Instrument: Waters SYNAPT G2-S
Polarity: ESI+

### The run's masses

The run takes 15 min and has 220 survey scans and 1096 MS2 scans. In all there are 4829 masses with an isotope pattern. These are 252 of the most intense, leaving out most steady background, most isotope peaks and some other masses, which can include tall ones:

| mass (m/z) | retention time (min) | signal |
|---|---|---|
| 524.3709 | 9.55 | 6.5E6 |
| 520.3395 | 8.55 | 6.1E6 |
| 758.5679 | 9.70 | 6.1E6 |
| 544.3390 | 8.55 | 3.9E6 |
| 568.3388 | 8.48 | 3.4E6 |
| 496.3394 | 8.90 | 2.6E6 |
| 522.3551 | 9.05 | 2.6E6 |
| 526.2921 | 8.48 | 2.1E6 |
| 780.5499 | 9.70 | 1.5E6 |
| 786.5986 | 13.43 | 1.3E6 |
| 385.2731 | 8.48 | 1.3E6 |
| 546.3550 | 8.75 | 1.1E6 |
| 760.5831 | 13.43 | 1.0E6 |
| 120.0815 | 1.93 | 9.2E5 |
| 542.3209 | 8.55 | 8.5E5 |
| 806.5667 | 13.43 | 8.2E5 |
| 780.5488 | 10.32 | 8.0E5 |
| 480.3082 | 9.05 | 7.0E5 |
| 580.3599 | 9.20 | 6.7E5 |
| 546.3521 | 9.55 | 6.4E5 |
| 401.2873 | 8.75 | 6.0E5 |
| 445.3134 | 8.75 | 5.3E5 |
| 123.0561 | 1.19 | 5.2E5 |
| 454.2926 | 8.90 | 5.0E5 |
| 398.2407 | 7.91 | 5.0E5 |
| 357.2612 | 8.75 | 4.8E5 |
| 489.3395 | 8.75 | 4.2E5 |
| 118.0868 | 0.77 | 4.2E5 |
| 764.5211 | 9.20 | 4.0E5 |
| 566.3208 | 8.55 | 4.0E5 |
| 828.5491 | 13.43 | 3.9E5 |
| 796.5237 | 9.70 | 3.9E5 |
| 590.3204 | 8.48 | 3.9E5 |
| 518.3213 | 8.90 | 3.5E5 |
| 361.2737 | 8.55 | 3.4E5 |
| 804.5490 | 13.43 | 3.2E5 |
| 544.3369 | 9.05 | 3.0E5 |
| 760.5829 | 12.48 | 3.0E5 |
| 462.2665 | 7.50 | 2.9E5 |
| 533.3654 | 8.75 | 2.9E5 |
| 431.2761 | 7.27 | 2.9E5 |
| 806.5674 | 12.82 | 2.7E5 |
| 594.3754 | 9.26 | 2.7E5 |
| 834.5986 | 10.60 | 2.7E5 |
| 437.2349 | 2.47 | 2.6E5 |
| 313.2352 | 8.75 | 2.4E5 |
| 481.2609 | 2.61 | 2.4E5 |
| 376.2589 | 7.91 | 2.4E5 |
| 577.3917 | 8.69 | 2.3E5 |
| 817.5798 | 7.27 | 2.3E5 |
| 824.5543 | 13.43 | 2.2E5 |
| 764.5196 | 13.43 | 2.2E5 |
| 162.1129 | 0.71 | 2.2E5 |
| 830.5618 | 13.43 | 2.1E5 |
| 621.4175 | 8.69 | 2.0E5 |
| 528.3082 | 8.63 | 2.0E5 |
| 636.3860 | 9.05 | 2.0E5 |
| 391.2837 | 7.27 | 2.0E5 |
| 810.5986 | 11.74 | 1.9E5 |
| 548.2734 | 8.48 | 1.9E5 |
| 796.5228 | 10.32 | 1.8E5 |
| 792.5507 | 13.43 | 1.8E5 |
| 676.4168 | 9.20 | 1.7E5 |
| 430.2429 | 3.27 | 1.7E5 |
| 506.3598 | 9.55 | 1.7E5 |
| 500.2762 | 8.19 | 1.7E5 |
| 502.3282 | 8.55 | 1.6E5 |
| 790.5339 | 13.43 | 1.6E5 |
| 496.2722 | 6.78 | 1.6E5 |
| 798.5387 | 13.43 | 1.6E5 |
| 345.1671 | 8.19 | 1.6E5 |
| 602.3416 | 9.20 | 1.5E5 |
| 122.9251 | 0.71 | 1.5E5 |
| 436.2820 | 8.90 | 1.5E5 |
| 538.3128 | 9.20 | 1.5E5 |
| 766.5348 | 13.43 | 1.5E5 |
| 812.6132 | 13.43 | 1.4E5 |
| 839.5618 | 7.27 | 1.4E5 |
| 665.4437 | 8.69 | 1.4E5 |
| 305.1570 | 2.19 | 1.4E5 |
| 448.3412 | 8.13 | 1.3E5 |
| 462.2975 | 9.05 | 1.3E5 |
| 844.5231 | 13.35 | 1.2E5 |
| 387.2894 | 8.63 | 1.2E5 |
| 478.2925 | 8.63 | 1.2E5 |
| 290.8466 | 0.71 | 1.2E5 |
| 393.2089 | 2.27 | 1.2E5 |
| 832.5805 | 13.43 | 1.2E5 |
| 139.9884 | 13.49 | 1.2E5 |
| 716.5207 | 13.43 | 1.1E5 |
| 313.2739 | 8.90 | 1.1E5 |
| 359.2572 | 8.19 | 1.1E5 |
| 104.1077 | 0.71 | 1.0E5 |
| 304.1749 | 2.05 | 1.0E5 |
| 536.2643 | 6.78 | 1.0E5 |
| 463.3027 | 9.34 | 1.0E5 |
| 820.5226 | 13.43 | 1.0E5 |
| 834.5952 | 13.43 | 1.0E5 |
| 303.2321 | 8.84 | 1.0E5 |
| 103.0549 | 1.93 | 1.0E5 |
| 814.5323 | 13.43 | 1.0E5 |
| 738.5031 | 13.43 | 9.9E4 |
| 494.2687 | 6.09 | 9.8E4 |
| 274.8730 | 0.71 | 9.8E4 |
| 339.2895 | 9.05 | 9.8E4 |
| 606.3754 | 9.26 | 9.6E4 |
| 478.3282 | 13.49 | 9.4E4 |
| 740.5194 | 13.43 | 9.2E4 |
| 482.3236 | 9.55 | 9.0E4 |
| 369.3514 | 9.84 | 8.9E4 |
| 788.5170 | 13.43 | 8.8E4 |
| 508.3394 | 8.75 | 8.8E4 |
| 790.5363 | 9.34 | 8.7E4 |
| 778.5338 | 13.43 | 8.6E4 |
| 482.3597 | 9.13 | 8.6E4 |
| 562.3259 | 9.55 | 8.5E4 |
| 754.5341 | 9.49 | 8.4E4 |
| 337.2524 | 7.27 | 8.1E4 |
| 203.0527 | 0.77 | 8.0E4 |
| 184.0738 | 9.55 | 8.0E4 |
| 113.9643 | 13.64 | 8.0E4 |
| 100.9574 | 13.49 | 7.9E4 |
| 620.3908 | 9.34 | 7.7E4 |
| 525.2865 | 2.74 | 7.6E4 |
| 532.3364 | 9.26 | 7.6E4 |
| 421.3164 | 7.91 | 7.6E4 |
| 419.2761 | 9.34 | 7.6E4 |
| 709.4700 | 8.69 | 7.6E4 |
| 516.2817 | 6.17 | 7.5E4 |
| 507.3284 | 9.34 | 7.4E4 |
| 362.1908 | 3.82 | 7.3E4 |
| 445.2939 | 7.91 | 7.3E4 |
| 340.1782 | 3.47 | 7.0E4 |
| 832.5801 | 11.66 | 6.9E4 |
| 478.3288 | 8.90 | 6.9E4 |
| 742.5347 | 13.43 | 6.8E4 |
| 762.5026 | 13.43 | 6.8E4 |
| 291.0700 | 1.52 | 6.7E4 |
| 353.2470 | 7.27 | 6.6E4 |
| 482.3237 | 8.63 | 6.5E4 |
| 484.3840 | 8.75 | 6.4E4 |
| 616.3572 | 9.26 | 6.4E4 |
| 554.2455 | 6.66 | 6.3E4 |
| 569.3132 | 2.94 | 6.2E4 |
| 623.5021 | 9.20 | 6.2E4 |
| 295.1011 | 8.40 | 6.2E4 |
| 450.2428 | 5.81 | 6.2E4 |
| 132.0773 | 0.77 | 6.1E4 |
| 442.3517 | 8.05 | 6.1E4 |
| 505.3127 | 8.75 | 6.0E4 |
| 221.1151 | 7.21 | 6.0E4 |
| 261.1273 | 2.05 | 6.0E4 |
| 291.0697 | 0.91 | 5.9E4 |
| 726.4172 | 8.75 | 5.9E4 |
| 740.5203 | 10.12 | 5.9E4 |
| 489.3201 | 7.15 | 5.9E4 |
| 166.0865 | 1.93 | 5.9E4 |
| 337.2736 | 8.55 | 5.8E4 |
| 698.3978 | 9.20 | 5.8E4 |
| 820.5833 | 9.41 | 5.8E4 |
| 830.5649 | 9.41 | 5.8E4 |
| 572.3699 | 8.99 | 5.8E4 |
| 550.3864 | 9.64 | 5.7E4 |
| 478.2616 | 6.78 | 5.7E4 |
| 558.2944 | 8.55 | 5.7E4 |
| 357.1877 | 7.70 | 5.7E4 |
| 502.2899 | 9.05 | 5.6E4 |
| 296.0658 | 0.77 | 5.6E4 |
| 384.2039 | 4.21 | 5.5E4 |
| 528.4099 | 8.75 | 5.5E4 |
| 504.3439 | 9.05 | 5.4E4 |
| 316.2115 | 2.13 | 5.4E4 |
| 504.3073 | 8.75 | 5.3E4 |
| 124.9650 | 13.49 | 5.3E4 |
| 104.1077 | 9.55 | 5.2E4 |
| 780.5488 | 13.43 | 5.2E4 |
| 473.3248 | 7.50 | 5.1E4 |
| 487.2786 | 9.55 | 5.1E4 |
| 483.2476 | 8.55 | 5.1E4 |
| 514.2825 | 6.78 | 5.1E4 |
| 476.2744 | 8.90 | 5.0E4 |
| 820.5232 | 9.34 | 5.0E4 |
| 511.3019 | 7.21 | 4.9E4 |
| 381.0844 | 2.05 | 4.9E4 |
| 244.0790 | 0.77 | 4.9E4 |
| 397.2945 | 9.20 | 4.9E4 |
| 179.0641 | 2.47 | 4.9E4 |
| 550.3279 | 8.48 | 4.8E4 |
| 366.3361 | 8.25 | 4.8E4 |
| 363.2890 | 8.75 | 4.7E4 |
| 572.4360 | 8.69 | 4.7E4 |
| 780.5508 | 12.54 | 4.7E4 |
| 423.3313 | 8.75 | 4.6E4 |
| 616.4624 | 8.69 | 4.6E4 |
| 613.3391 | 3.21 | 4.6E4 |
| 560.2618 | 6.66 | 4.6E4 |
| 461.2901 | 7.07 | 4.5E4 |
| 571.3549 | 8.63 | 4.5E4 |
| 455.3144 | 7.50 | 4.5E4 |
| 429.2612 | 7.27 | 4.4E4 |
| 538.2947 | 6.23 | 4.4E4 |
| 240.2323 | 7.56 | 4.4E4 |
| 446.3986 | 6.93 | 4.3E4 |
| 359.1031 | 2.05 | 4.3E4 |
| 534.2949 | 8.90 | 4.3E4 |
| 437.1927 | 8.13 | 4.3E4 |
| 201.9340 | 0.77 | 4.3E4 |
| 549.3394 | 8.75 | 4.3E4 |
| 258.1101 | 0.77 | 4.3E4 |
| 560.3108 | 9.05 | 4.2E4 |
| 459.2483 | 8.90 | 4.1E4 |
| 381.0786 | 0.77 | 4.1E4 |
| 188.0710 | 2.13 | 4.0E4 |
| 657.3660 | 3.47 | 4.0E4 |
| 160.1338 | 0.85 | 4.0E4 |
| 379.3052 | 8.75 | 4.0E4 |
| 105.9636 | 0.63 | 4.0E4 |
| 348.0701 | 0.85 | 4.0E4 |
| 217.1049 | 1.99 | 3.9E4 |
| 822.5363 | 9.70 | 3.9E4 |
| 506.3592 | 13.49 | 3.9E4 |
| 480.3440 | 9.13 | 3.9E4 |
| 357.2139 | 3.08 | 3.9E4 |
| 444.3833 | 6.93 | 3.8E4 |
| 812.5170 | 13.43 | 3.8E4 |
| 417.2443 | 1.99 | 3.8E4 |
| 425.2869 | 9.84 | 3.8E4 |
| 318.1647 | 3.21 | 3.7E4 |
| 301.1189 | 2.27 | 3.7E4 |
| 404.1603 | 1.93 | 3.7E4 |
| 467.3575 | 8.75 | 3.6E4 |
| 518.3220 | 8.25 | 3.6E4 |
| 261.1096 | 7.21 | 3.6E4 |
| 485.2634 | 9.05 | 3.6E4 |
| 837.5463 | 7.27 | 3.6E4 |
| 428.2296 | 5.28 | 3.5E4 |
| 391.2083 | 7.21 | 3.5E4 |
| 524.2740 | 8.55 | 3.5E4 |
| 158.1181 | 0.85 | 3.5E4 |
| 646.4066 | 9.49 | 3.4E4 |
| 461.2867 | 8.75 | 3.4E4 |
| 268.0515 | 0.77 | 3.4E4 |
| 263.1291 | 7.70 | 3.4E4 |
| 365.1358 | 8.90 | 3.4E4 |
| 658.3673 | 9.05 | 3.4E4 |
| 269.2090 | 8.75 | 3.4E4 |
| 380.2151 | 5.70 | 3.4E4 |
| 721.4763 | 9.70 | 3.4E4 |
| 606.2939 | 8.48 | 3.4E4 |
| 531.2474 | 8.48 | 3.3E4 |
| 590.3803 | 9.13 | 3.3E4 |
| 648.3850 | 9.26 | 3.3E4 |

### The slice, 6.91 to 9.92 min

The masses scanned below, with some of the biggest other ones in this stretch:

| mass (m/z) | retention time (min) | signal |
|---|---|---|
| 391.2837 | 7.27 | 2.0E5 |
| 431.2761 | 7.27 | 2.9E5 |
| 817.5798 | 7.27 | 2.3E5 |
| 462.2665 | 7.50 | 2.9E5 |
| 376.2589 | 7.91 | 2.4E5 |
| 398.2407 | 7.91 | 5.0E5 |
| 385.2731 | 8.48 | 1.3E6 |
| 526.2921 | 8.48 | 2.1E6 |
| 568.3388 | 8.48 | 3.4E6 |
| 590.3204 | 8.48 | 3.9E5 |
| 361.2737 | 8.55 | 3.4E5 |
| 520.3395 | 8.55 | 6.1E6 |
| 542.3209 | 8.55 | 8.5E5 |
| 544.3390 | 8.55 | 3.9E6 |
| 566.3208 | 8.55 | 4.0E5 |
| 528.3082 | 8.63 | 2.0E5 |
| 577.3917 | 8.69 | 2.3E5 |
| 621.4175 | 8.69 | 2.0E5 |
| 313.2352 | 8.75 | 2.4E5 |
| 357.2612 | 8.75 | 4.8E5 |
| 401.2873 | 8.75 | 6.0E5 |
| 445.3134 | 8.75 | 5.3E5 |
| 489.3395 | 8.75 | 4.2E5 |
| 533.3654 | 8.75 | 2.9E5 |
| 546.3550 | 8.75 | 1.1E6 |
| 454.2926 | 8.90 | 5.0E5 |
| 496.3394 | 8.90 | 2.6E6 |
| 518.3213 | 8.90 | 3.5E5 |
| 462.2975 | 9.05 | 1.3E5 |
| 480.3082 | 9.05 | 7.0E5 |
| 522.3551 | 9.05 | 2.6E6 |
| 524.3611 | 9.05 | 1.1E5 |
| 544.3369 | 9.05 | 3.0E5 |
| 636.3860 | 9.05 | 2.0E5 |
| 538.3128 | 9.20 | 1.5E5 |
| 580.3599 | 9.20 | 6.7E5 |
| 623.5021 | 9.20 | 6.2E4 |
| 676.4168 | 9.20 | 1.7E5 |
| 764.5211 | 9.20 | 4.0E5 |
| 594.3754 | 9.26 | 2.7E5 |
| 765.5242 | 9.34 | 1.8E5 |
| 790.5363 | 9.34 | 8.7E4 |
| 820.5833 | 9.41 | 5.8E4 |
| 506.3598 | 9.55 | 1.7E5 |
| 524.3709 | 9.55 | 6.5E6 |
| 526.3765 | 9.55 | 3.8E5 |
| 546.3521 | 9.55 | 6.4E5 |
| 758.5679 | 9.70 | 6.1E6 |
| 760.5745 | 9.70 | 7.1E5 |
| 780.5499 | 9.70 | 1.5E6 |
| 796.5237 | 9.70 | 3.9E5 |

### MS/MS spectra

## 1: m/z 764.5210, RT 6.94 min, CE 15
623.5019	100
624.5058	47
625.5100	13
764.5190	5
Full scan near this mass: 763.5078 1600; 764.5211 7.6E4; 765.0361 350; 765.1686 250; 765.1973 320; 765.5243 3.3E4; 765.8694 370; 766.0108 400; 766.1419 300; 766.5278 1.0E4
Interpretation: The ion is C43H75NO8P+.

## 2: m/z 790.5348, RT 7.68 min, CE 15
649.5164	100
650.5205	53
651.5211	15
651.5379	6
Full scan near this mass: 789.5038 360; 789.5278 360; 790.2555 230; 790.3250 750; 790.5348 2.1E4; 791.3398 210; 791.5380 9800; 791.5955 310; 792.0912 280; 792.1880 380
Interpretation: Lipid PE 40:7 (C45H76NO8P, [M+H]+); chains and positions are not fixed. Estimated probability 0.95.
Annotated peaks:
- 651.5379 C43H71O4+
- 650.5205 C42H68NO4+

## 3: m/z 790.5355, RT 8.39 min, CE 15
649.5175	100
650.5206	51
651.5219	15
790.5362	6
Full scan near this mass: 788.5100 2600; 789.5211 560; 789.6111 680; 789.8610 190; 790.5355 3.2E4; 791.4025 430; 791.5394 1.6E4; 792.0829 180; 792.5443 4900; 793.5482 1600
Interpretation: The ion is C45H77NO8P+.

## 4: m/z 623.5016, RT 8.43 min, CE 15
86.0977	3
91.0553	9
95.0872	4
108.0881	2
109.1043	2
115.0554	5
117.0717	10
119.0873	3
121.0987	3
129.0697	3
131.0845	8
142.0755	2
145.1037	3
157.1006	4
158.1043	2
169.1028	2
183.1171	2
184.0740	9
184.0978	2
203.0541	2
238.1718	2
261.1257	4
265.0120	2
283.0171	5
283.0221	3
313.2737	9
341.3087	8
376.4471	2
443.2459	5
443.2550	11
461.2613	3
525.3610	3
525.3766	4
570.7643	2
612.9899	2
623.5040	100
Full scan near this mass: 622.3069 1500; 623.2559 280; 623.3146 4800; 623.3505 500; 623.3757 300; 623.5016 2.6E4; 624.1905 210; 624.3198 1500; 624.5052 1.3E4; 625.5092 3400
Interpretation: No formula scored well. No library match.

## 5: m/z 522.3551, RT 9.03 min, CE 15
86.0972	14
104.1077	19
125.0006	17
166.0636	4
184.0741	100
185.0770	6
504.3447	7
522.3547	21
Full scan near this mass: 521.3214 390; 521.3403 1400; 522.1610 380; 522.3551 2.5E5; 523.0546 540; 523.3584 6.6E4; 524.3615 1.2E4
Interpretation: Lipid: LPC 18:1 (C26H52NO7P, [M+H]+).
Annotated peaks:
- 522.3547 precursor
- 184.0741 C5H15NO4P+
- 166.0636 C5H13NO3P+
- 125.0006 C2H6O4P+
- 104.1077 C5H14NO+
- 86.0972 C5H12N+

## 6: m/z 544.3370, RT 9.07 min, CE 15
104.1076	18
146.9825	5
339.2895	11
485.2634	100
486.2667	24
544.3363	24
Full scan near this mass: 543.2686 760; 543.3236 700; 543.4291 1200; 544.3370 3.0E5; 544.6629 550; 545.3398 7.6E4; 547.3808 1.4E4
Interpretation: Comes out with scan 5, and together they fit one molecule, C26H52NO7P, as [M+H]+ there and [M+Na]+ here. That would make the ion C26H52NNaO7P+.

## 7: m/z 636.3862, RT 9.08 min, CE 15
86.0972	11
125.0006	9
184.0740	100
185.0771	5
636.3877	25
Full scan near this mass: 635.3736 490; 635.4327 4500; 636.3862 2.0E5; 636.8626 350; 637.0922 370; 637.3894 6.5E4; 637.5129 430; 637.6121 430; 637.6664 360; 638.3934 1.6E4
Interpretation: Tentative composition C31H59NO10P+.
Annotated peaks:
- 636.3877 precursor
- 184.0740 C5H15NO4P+
- 125.0006 C2H6O4P+
- 86.0972 C5H12N+

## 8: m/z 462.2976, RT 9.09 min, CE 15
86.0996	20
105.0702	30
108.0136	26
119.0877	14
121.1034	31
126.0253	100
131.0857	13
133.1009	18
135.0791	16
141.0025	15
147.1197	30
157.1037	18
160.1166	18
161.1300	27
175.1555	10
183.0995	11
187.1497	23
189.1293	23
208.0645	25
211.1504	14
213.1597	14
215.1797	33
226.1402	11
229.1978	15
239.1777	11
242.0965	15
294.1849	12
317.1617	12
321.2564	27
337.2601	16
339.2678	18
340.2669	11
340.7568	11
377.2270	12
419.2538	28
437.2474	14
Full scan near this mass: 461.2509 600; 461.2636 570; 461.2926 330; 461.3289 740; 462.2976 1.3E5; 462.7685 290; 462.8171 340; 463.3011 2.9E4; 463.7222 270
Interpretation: Tentative composition C23H45NO6P+. Another ion of the same compound would help confirm this.

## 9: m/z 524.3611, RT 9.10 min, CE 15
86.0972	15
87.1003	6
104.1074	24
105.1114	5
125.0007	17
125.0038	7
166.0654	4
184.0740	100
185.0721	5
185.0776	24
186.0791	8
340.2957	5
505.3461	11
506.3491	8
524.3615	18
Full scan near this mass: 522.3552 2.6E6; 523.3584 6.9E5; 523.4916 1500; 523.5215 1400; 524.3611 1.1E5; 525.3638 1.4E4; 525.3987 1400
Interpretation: Tentative composition C26H53NO7P+. What was isolated is the M+2 isotope of that ion. Estimated probability 0.85.

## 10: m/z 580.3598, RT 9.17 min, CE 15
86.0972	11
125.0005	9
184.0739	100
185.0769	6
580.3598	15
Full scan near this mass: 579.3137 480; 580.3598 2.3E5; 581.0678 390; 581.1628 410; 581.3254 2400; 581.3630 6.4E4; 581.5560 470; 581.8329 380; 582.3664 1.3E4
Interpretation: C28H55NO9P+; most likely C28H54NO9P as [M+H]+. No structure assigned. Estimated probability 0.93. Class: Glycerophospholipids.
Annotated peaks:
- 580.3598 precursor
- 184.0739 C5H15NO4P+
- 125.0005 C2H6O4P+
- 86.0972 C5H12N+

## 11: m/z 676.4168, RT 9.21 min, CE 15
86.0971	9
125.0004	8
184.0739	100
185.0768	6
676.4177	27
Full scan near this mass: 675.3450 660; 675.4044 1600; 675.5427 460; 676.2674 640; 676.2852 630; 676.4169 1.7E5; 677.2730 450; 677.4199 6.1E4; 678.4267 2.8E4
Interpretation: Probably PC 26:3;O2, C34H62NO10P, as [M+H]+. Estimated probability 0.87.
Annotated peaks:
- 676.4177 precursor
- 184.0739 C5H15NO4P+
- 125.0004 C2H6O4P+
- 86.0971 C5H12N+

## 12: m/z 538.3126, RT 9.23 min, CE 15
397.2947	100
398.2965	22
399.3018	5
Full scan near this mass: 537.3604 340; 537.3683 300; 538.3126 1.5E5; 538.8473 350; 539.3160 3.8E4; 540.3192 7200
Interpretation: The ion is C25H49NO9P+. A better scan would help confirm this.

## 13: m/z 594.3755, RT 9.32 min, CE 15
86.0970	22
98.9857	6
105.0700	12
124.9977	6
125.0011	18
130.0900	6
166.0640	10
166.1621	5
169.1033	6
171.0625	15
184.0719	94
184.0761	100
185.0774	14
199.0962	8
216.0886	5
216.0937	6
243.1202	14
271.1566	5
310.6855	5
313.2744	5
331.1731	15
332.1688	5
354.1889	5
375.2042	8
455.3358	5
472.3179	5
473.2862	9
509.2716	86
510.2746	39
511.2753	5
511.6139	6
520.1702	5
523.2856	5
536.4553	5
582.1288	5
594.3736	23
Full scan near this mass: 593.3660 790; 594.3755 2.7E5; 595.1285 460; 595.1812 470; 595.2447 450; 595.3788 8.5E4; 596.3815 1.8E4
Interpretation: Probably PC 21:1;O, C29H56NO9P, as [M+H]+.

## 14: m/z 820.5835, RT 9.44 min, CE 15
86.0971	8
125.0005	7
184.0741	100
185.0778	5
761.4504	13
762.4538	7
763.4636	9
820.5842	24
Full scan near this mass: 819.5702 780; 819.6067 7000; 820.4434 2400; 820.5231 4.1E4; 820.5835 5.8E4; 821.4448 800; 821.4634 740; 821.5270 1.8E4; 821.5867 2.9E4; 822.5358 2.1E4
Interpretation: Tentative composition C47H83NO8P+. Estimated probability 0.82.
Annotated peaks:
- 820.5842 precursor
- 184.0741 C5H15NO4P+
- 125.0005 C2H6O4P+
- 86.0971 C5H12N+

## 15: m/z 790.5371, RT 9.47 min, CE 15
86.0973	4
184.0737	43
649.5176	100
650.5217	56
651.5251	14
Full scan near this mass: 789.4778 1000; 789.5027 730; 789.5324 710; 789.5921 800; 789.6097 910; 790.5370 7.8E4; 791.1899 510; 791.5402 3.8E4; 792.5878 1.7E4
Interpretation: The ion is C45H77NO8P+.

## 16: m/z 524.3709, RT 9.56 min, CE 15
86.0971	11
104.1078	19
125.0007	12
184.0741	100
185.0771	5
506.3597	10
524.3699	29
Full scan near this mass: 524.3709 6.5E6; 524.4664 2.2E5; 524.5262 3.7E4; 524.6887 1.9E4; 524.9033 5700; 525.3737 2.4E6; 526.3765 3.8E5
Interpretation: Lipid: LPC 18:0 (C26H54NO7P, [M+H]+).
Annotated peaks:
- 524.3699 precursor
- 184.0741 C5H15NO4P+
- 125.0007 C2H6O4P+
- 104.1078 C5H14NO+
- 86.0971 C5H12N+

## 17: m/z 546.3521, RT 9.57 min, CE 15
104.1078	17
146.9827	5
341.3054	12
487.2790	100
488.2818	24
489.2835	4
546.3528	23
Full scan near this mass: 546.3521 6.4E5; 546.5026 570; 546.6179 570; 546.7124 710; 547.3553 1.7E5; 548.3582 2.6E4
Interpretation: Appears at about the same time as scan 16, and together they fit one molecule, C26H54NO7P, as [M+H]+ there and [M+Na]+ here. The ion is then C26H54NNaO7P+.

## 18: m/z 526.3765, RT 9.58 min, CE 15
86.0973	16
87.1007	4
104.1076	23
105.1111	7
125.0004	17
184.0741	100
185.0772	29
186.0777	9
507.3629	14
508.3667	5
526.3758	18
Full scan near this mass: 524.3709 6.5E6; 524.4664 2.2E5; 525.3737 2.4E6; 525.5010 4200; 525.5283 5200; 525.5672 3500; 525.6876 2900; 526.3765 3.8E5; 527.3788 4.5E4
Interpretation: The ion is C26H55NO7P+. Estimated probability 0.92. Class: Glycerophospholipids. What was isolated is the M+2 isotope of that ion.

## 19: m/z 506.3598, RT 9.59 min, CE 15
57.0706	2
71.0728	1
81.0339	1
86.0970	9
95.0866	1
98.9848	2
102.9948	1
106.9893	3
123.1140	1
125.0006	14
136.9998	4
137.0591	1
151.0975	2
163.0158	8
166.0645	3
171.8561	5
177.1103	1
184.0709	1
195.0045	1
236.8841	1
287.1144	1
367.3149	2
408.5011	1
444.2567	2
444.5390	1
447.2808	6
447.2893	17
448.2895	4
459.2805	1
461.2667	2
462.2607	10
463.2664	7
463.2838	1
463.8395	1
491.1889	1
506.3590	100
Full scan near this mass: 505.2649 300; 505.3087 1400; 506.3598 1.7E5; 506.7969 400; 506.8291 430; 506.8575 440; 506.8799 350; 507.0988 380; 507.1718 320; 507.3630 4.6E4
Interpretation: Neutral losses: C3H9N to 447.2893. No formula scored well. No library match.

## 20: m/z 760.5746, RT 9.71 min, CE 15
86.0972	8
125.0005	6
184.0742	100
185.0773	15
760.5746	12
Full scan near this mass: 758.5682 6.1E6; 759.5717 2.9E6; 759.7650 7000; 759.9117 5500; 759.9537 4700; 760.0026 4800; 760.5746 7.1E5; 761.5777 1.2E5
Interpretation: A weak lead: PC 34:2, C42H80NO8P, [M+H]+. What was isolated is the M+2 isotope of that ion. Estimated probability 0.50.

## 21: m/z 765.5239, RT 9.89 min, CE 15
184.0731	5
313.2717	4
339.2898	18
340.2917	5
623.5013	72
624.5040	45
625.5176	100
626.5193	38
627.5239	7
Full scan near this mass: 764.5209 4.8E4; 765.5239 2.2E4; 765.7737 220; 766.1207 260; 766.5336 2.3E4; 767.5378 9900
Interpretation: The ion is C43H75NO8P+. Estimated probability 0.96. Class: Glycerophospholipids. What was isolated is the M+1 isotope of that ion.

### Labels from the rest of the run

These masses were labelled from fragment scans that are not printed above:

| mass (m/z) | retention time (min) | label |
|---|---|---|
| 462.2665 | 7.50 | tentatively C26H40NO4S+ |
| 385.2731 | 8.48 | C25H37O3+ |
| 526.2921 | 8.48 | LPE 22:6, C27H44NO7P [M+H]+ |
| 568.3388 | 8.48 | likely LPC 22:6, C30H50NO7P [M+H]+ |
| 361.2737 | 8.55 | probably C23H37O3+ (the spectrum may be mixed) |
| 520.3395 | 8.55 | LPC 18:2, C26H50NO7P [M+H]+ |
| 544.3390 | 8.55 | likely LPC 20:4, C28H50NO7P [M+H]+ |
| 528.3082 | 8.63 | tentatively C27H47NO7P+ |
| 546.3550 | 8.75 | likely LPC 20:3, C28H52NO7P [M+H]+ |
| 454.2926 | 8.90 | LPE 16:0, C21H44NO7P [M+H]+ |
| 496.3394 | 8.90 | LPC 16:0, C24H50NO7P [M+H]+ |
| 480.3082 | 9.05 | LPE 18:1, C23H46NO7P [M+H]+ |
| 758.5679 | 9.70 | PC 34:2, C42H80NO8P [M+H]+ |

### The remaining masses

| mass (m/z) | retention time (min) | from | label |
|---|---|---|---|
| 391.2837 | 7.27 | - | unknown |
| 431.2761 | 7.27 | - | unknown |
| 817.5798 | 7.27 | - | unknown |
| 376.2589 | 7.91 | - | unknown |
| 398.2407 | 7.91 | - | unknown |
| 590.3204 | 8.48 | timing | probably [M+Na]+ of the molecule that gives 568.3388 (likely LPC 22:6) |
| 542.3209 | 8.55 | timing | probably [M+Na]+ of the molecule that gives 520.3395 (LPC 18:2) |
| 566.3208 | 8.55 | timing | probably [M+Na]+ of the molecule that gives 544.3390 (likely LPC 20:4) |
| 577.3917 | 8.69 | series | likely a PEG-type polymer or detergent, one of a series 44.026 Da apart in neutral mass |
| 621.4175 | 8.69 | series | likely a PEG-type polymer or detergent, one of a series 44.026 Da apart in neutral mass |
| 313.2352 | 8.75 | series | likely a PEG-type polymer or detergent, one of a series 44.026 Da apart in neutral mass |
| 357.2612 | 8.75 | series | likely a PEG-type polymer or detergent, one of a series 44.026 Da apart in neutral mass |
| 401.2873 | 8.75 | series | likely a PEG-type polymer or detergent, one of a series 44.026 Da apart in neutral mass |
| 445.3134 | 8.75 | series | likely a PEG-type polymer or detergent, one of a series 44.026 Da apart in neutral mass |
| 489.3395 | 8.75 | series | likely a PEG-type polymer or detergent, one of a series 44.026 Da apart in neutral mass |
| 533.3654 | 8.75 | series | likely a PEG-type polymer or detergent, one of a series 44.026 Da apart in neutral mass |
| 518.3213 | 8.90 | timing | probably [M+Na]+ of the molecule that gives 496.3394 (LPC 16:0) |
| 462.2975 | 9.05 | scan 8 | tentatively C23H45NO6P+ |
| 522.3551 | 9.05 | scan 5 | LPC 18:1, C26H52NO7P [M+H]+ |
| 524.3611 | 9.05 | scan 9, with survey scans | probably an isotope peak of 522.3551 |
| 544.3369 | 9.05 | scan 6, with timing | probably [M+Na]+ of the molecule that gives 522.3551 (LPC 18:1) |
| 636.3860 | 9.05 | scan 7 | tentatively C31H59NO10P+ |
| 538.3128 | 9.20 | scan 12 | probably C25H49NO9P+ |
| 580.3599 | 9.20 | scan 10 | probably C28H54NO9P [M+H]+ |
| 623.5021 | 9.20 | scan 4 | unknown |
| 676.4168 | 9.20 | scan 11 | likely PC 26:3;O2, C34H62NO10P [M+H]+ |
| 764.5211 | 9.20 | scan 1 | probably C43H75NO8P+ |
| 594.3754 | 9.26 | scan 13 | likely PC 21:1;O, C29H56NO9P [M+H]+ |
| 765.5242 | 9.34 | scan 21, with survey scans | probably an isotope peak of 764.5211 |
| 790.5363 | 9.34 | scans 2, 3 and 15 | PE 40:7, C45H76NO8P [M+H]+ |
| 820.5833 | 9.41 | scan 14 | tentatively C47H83NO8P+ |
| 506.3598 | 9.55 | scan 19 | unknown |
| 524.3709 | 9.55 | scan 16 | LPC 18:0, C26H54NO7P [M+H]+ |
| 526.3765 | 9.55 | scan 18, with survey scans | probably an isotope peak of 524.3709 |
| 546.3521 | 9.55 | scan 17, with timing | probably [M+Na]+ of the molecule that gives 524.3709 (LPC 18:0) |
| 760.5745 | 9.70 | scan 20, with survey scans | probably an isotope peak of 758.5679 |
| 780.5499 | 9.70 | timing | probably [M+Na]+ of the molecule that gives 758.5679 (PC 34:2) |
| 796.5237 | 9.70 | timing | probably [M+K]+ of the molecule that gives 758.5679 (PC 34:2) |

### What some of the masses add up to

- At 8.48 min, 2 masses probably come from one molecule, likely LPC 22:6 (C30H50NO7P): 568.3388 [M+H]+ and 590.3204 [M+Na]+.
- At 8.55 min, 2 masses probably come from one molecule, LPC 18:2 (C26H50NO7P): 520.3395 [M+H]+ and 542.3209 [M+Na]+.
- At 8.55 min, 2 masses probably come from one molecule, likely LPC 20:4 (C28H50NO7P): 544.3390 [M+H]+ and 566.3208 [M+Na]+.
- At 8.90 min, 2 masses probably come from one molecule, LPC 16:0 (C24H50NO7P): 496.3394 [M+H]+ and 518.3213 [M+Na]+.
- At 9.05 min, 2 masses probably come from one molecule, LPC 18:1 (C26H52NO7P): 522.3551 [M+H]+ and 544.3369 [M+Na]+.
- At 9.55 min, 2 masses probably come from one molecule, LPC 18:0 (C26H54NO7P): 524.3709 [M+H]+ and 546.3521 [M+Na]+.
- At 9.70 min, 3 masses probably come from one molecule, PC 34:2 (C42H80NO8P): 758.5679 [M+H]+, 780.5499 [M+Na]+ and 796.5237 [M+K]+.